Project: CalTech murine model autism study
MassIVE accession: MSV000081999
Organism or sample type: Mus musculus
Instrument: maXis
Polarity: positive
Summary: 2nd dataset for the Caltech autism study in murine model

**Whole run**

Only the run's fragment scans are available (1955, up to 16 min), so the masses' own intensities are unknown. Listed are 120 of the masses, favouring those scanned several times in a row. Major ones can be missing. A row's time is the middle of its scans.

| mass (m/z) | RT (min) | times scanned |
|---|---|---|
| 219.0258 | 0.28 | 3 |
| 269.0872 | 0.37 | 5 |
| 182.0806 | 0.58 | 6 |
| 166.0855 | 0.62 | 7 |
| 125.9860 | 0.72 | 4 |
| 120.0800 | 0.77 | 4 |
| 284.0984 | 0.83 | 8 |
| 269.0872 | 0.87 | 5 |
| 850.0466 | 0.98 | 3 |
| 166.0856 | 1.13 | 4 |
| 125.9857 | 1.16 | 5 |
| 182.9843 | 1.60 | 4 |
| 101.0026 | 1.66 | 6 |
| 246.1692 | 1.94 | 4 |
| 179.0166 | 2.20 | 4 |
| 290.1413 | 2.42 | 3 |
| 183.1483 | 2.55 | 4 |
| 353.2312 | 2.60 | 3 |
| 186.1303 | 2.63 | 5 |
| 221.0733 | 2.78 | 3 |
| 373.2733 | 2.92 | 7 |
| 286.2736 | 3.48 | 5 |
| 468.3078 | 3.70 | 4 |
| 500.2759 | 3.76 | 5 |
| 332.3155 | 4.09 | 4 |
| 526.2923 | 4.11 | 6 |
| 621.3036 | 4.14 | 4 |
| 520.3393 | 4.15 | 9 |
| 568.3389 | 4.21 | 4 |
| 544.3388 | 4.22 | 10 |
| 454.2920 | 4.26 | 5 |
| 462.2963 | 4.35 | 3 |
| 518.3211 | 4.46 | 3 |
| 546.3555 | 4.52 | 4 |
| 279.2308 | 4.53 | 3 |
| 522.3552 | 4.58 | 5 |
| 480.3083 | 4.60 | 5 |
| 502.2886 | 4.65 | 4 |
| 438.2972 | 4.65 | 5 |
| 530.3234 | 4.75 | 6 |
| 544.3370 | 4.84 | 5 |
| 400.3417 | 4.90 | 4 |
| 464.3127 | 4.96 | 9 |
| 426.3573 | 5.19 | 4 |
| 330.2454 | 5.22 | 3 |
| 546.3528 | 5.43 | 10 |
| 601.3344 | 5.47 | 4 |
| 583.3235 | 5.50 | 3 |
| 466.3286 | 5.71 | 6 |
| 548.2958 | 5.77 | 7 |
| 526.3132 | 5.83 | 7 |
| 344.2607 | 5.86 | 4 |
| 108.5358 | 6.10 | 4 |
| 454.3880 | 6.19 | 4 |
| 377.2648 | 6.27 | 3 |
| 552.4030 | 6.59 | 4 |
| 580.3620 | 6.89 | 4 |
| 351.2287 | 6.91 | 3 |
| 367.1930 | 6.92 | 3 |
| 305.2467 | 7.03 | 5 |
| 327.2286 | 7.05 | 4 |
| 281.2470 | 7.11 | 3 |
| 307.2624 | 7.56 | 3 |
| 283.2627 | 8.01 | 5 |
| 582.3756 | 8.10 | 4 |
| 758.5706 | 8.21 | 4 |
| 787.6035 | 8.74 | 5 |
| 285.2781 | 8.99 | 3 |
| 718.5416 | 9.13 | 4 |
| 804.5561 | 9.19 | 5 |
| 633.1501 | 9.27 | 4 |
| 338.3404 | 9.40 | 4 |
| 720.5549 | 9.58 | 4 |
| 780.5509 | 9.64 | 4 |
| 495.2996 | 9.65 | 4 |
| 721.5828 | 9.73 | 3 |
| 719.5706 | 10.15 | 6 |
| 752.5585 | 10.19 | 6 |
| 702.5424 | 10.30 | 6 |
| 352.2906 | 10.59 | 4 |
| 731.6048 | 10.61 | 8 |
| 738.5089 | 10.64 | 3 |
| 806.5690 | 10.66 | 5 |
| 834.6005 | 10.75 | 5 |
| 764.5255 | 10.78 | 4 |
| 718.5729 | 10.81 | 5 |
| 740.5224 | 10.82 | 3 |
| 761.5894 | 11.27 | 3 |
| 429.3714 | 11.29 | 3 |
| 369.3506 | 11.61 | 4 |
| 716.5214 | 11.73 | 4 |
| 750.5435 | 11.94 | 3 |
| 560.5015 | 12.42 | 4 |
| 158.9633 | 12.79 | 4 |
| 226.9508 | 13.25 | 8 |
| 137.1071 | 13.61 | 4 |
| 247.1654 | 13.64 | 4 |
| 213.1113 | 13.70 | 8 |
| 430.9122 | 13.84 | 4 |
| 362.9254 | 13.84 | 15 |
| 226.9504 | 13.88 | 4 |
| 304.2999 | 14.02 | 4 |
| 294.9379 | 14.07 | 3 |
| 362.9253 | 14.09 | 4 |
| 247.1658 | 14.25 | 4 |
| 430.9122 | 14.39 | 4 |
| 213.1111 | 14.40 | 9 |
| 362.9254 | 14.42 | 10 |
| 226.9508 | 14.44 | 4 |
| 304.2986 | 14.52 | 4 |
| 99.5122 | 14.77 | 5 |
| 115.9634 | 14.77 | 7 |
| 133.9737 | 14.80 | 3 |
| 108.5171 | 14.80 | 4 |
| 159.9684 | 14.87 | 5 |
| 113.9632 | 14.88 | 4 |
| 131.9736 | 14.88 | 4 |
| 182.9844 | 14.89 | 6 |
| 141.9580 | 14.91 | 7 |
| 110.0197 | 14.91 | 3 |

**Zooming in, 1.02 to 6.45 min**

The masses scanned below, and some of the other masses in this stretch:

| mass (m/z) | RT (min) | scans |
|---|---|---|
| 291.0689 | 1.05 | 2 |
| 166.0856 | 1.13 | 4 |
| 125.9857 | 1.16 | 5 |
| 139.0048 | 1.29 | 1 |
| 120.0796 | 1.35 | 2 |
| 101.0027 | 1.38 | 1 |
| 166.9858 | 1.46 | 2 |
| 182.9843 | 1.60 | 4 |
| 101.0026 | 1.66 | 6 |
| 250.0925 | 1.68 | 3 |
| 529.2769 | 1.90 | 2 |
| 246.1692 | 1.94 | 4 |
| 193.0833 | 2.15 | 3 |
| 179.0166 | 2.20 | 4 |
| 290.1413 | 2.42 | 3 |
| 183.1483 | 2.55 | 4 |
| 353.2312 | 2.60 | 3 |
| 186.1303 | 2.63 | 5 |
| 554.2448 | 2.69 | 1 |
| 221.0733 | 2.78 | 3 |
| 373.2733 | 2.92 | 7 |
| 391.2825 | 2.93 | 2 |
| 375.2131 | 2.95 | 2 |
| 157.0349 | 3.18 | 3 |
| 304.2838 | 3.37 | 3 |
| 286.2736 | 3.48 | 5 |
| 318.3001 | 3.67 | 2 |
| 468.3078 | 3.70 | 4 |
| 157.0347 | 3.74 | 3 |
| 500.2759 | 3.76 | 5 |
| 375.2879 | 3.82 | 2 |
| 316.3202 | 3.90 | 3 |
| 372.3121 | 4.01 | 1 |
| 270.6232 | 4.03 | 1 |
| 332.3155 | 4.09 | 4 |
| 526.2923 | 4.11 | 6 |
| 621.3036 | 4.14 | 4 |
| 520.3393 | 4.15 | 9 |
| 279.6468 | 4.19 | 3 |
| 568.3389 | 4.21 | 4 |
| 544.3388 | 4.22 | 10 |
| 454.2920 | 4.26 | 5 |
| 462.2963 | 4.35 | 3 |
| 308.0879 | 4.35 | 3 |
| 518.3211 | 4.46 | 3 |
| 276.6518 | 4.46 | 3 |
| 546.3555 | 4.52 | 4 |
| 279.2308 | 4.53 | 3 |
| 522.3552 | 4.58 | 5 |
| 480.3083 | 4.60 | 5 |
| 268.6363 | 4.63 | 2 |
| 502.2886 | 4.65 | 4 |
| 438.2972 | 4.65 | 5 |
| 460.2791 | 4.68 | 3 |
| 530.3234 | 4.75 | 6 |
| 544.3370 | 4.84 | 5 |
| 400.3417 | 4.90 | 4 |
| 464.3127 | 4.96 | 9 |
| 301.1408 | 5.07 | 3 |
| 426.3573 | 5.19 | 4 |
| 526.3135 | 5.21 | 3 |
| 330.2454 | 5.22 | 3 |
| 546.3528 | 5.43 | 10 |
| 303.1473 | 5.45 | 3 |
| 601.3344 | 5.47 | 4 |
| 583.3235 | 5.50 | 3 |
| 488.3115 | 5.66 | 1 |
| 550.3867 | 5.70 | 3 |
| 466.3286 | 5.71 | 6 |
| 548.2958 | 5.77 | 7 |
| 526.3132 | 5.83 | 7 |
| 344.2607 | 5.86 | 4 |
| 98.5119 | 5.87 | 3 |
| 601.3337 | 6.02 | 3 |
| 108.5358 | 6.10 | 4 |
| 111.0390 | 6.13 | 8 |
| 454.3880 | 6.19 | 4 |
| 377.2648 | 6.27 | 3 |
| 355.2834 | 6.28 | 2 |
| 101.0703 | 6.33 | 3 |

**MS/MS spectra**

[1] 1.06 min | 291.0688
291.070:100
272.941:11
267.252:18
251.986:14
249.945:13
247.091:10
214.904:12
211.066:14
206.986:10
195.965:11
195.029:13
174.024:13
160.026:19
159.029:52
Ion formula probably C10H12N4NaO5+. This ion alone may not settle the call.

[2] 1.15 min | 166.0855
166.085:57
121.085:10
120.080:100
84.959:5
Likely Phenylalanine, NC(Cc1ccccc1)C(=O)O (C9H11NO2, [M+H]+). (p = 0.90). Likely class: Carboxylic acids and derivatives. A better scan would help confirm this.
Annotated peaks: 120.080 C8H10N+ phenylalanine immonium | 166.085 precursor
Structure candidates for C9H11NO2 [M+H]+, most likely first: Phenylalanine, NC(Cc1ccccc1)C(=O)O, p=0.90 | not listed, p=0.10

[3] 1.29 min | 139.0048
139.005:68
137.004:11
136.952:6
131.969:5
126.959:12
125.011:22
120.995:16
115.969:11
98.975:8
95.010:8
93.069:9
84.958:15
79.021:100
Ion C3H7O4S+, likely [M+H]+ of C3H6O4S; structure open. (p = 0.81).
Annotated peaks: 98.975 H3O4S+ (loss of C3H4) | 120.995 C3H5O3S+ (loss of H2O) | 139.005 precursor

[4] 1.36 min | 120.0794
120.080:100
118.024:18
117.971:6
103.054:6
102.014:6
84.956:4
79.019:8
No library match. No confident formula. Precursor loses NH3 to 103.054. Low-mass fragments fit 103.054 C8H7+.

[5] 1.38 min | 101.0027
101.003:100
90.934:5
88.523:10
Ion formula probably C2H6NaOS+. May be an in-source fragment.

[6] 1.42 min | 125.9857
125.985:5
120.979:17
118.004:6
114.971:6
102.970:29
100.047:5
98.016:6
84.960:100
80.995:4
Likely calcium adduct ion: CaC3H4NO2+. (p = 0.65)

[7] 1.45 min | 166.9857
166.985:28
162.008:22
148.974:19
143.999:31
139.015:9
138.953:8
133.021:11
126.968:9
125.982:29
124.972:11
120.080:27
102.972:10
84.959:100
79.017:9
Reads as inorganic or metal-containing ion. (p = 0.80)

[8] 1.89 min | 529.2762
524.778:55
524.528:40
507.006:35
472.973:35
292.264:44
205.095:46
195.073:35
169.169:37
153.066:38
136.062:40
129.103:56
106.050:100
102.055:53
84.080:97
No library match. No confident formula. Low-mass fragments fit 169.169 C10H21N2+, 153.066 C7H9N2O2+, 106.050 C3H8NO3+, 102.055 C4H8NO2+, 84.080 C5H10N+. Commonly read as 84.080 (lysine or pipecolate immonium), though other structures fit.

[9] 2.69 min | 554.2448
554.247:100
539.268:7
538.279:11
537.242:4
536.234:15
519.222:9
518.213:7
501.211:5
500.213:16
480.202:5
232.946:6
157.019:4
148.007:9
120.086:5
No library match. No confident formula. Precursor loses H2O to 536.234, 3 H2O to 500.213.

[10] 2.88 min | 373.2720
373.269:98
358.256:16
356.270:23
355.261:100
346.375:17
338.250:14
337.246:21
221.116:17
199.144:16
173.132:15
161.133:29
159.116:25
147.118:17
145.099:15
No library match. Formula candidates: C24H37O3+ 0.77. Under C24H37O3+: assigned product ions: 355.261 C24H35O2+, 221.116 C13H17O3+, 173.132 C13H17+, 161.133 C12H17+, 159.116 C12H15+. Precursor loses H2O to 355.261.

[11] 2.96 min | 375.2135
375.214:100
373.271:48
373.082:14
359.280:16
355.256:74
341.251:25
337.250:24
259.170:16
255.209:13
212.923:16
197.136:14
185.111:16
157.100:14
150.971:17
Ion formula probably C20H32NaO5+. Some main peaks are unassigned, so the spectrum may be mixed.

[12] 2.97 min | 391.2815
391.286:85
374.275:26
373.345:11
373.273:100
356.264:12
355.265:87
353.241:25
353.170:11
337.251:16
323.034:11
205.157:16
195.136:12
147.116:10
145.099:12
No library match. No confident formula. Low-mass fragments fit 147.116 C11H15+.

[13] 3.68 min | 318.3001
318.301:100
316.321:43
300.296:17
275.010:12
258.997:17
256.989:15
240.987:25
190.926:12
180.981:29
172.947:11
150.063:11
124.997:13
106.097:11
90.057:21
Ion formula probably C18H40NO3+. Some main peaks are unassigned, so the spectrum may be mixed.

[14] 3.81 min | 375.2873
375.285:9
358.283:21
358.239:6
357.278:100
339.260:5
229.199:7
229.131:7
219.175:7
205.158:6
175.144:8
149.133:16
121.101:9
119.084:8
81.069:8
Ion formula probably C24H39O3+. (p = 0.68).
Annotated peaks: 81.069 C6H9+ | 121.101 C9H13+ | 149.133 C11H17+ | 205.158 C14H21O+ | 357.278 C24H37O2+ (loss of H2O) | 375.285 precursor

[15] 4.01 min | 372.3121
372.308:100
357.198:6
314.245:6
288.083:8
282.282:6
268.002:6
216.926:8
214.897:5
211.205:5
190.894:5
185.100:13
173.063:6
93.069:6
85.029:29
Ion formula probably C21H42NO4+. A better scan would help confirm this.

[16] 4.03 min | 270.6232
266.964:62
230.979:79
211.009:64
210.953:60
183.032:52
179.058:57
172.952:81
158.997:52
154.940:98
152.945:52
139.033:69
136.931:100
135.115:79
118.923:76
Reads as inorganic or metal-containing ion. (p = 0.65)

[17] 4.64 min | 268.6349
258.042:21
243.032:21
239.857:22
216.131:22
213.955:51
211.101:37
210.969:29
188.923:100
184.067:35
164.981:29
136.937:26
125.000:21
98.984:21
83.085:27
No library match. No confident formula.

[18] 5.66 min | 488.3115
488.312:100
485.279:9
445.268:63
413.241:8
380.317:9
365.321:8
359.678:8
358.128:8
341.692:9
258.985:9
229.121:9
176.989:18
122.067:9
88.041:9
Tentatively the lipid LPE O-18:1 (C23H48NO6P, [M+Na]+).

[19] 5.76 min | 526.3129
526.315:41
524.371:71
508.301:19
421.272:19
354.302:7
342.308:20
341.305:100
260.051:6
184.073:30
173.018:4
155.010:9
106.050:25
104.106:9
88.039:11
Lipid LPS 18:0 (C24H48NO9P, [M+H]+); chains and positions are not fixed. (p = 0.95).
Annotated peaks: 88.039 C3H6NO2+ | 106.050 C3H8NO3+ | 155.010 C3H8O5P+ | 184.073 C5H15NO4P+ | 341.305 C21H41O3+ | 421.272 C21H42O6P+ | 508.301 C24H47NO8P+ (loss of H2O) | 526.315 precursor

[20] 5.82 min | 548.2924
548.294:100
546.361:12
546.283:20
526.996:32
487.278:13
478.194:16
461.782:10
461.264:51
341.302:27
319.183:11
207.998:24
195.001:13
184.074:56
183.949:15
Elutes with scan 19, and together they fit one molecule, C24H48NO9P, as [M+H]+ there and [M+Na]+ here. That would make the ion C24H48NNaO9P+.

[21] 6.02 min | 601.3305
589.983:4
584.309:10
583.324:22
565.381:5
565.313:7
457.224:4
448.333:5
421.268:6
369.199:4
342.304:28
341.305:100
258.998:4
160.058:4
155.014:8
Likely the lipid LPI 18:0 (C27H53O12P, [M+H]+). (p = 0.87).
Annotated peaks: 258.998 C9H8O7P+ | 341.305 C21H41O3+ | 421.268 C21H42O6P+ | 565.313 C27H50O10P+ (loss of 2 H2O) | 583.324 C27H52O11P+ (loss of H2O)

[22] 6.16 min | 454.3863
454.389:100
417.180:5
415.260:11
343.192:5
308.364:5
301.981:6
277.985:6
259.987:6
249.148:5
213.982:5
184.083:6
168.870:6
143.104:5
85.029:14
Ion formula probably C27H52NO4+. A better scan would help confirm this.

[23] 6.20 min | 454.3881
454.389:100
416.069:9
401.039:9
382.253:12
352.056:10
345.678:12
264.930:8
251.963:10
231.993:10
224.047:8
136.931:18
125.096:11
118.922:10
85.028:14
Ion formula probably C27H52NO4+. A better scan would help confirm this.

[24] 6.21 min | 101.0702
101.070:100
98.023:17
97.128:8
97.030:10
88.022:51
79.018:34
Ion formula probably C4H9N2O+.

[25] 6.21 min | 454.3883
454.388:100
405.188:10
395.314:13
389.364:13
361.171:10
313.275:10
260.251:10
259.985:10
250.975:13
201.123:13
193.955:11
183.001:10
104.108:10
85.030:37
Ion formula probably C27H52NO4+. A better scan would help confirm this.

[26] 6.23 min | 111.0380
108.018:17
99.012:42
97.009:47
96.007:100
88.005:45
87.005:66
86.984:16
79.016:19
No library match. No confident formula.

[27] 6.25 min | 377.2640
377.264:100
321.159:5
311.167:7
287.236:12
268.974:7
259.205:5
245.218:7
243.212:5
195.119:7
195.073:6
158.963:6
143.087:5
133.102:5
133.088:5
Ion formula probably C21H38NaO4+. This ion alone may not settle the call.

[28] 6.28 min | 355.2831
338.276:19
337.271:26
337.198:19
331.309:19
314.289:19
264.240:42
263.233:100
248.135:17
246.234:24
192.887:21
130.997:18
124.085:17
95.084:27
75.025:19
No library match. No confident formula. Precursor loses H2O to 337.271.

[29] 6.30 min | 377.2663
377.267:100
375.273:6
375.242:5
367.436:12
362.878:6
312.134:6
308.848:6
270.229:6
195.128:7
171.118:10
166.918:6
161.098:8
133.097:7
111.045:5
Ion formula probably C23H37O4+. A better scan would help confirm this.

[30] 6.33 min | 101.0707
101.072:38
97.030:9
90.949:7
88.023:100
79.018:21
Ion C4H9N2O+, likely [M+H]+ of C4H8N2O; structure open. Some main peaks are unassigned, so the spectrum may be mixed.

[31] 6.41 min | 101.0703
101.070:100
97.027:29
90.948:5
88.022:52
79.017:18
Ion C4H9N2O+, likely [M+H]+ of C4H8N2O; structure open.

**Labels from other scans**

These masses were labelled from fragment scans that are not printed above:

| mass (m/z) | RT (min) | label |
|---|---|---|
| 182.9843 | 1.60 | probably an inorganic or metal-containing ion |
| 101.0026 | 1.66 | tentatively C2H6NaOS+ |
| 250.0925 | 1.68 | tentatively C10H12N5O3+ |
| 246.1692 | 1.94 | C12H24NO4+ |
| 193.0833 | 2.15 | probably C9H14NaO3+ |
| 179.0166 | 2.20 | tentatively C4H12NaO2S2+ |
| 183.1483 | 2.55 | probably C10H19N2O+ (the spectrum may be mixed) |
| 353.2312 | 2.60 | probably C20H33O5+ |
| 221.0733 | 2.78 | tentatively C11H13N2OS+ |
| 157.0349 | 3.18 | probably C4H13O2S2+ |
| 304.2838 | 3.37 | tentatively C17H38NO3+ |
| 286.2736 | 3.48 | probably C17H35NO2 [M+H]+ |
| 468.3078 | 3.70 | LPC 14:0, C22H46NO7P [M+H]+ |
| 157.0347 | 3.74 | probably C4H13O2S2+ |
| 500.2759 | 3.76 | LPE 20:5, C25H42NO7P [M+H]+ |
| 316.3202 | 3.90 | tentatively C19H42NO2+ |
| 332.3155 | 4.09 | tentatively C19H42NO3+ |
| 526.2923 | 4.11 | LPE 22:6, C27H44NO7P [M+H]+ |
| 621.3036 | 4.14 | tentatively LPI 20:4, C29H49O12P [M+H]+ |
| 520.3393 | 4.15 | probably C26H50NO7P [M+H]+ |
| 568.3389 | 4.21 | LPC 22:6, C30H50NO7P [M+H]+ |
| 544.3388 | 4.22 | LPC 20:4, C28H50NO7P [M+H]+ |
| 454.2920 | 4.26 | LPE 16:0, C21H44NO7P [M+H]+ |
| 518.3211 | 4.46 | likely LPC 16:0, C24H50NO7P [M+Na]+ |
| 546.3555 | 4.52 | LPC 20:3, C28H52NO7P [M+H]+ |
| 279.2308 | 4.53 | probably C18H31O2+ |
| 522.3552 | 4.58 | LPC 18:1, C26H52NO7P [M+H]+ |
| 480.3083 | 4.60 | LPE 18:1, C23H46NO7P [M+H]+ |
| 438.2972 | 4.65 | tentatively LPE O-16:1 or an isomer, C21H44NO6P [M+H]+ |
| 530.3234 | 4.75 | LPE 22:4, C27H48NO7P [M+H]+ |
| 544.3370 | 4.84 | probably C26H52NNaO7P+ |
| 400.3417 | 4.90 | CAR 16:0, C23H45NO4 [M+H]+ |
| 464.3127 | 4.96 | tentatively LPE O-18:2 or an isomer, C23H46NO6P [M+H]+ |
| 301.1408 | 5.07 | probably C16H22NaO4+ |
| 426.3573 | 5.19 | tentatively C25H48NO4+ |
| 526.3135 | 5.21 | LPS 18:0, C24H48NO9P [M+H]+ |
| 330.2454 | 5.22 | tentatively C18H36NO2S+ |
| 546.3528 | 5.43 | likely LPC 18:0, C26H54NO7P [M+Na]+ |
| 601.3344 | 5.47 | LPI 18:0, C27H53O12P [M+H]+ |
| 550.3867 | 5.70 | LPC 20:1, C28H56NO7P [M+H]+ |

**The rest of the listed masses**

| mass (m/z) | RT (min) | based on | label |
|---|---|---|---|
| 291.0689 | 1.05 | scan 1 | tentatively C10H12N4NaO5+ |
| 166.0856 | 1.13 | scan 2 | likely Phenylalanine, C9H11NO2 [M+H]+ |
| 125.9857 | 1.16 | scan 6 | probably a calcium adduct ion |
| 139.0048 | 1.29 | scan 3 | probably C3H6O4S [M+H]+ |
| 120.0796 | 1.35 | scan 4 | unlabelled |
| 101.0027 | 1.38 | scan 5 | tentatively C2H6NaOS+ |
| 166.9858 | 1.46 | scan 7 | probably an inorganic or metal-containing ion |
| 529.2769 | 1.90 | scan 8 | unlabelled |
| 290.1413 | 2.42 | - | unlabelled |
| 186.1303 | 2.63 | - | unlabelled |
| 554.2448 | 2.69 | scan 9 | unlabelled |
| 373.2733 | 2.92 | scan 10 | unlabelled |
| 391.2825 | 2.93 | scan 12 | unlabelled |
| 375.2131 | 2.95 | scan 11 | tentatively C20H32NaO5+ (the spectrum may be mixed) |
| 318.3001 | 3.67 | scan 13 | tentatively C18H40NO3+ (the spectrum may be mixed) |
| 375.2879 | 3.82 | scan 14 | tentatively C24H39O3+ |
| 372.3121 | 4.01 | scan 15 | tentatively C21H42NO4+ |
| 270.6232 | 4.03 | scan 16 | probably an inorganic or metal-containing ion |
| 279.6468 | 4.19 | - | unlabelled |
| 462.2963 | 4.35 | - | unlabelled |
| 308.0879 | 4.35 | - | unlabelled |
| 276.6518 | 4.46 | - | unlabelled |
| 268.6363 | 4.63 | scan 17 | unlabelled |
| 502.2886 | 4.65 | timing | probably [M+Na]+ of the molecule that gives 480.3083 (LPE 18:1) |
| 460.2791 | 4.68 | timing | probably [M+Na]+ of the molecule that gives 438.2972 (tentatively LPE O-16:1 or an isomer) |
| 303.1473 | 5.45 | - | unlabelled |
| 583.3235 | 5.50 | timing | probably [M+H-H2O]+ of the molecule that gives 601.3344 (LPI 18:0) |
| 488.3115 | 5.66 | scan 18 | tentatively LPE O-18:1, C23H48NO6P [M+Na]+ |
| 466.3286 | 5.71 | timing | probably [M+H]+ of the molecule that gives 488.3115 (tentatively LPE O-18:1) |
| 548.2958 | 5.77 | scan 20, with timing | probably [M+Na]+ of the molecule that gives 526.3132 (LPS 18:0) |
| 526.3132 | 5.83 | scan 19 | LPS 18:0, C24H48NO9P [M+H]+ |
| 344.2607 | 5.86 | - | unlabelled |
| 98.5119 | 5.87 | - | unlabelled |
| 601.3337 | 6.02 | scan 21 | likely LPI 18:0, C27H53O12P [M+H]+ |
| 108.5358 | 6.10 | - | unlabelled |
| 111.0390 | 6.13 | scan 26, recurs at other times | unlabelled (perhaps background, or a peak's tail) |
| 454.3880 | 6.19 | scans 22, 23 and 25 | tentatively C27H52NO4+ |
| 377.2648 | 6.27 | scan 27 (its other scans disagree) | tentatively C21H38NaO4+ |
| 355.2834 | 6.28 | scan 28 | unlabelled |
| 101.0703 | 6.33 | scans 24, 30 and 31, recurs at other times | probably C4H8N2O [M+H]+ (the spectrum may be mixed) (perhaps background, or a peak's tail) |

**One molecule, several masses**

- At 4.60 min, 2 masses probably come from one molecule, LPE 18:1 (C23H46NO7P): 480.3083 [M+H]+ and 502.2886 [M+Na]+.
- At 4.65 min, 2 masses probably come from one molecule, tentatively LPE O-16:1 or an isomer (C21H44NO6P): 438.2972 [M+H]+ and 460.2791 [M+Na]+.
- At 5.47 min, 2 masses probably come from one molecule, LPI 18:0 (C27H53O12P): 601.3344 [M+H]+ and 583.3235 [M+H-H2O]+.
- At 5.66 min, 2 masses probably come from one molecule, tentatively LPE O-18:1 (C23H48NO6P): 488.3115 [M+Na]+ and 466.3286 [M+H]+.
- At 5.83 min, 2 masses probably come from one molecule, LPS 18:0 (C24H48NO9P): 526.3132 [M+H]+ and 548.2958 [M+Na]+.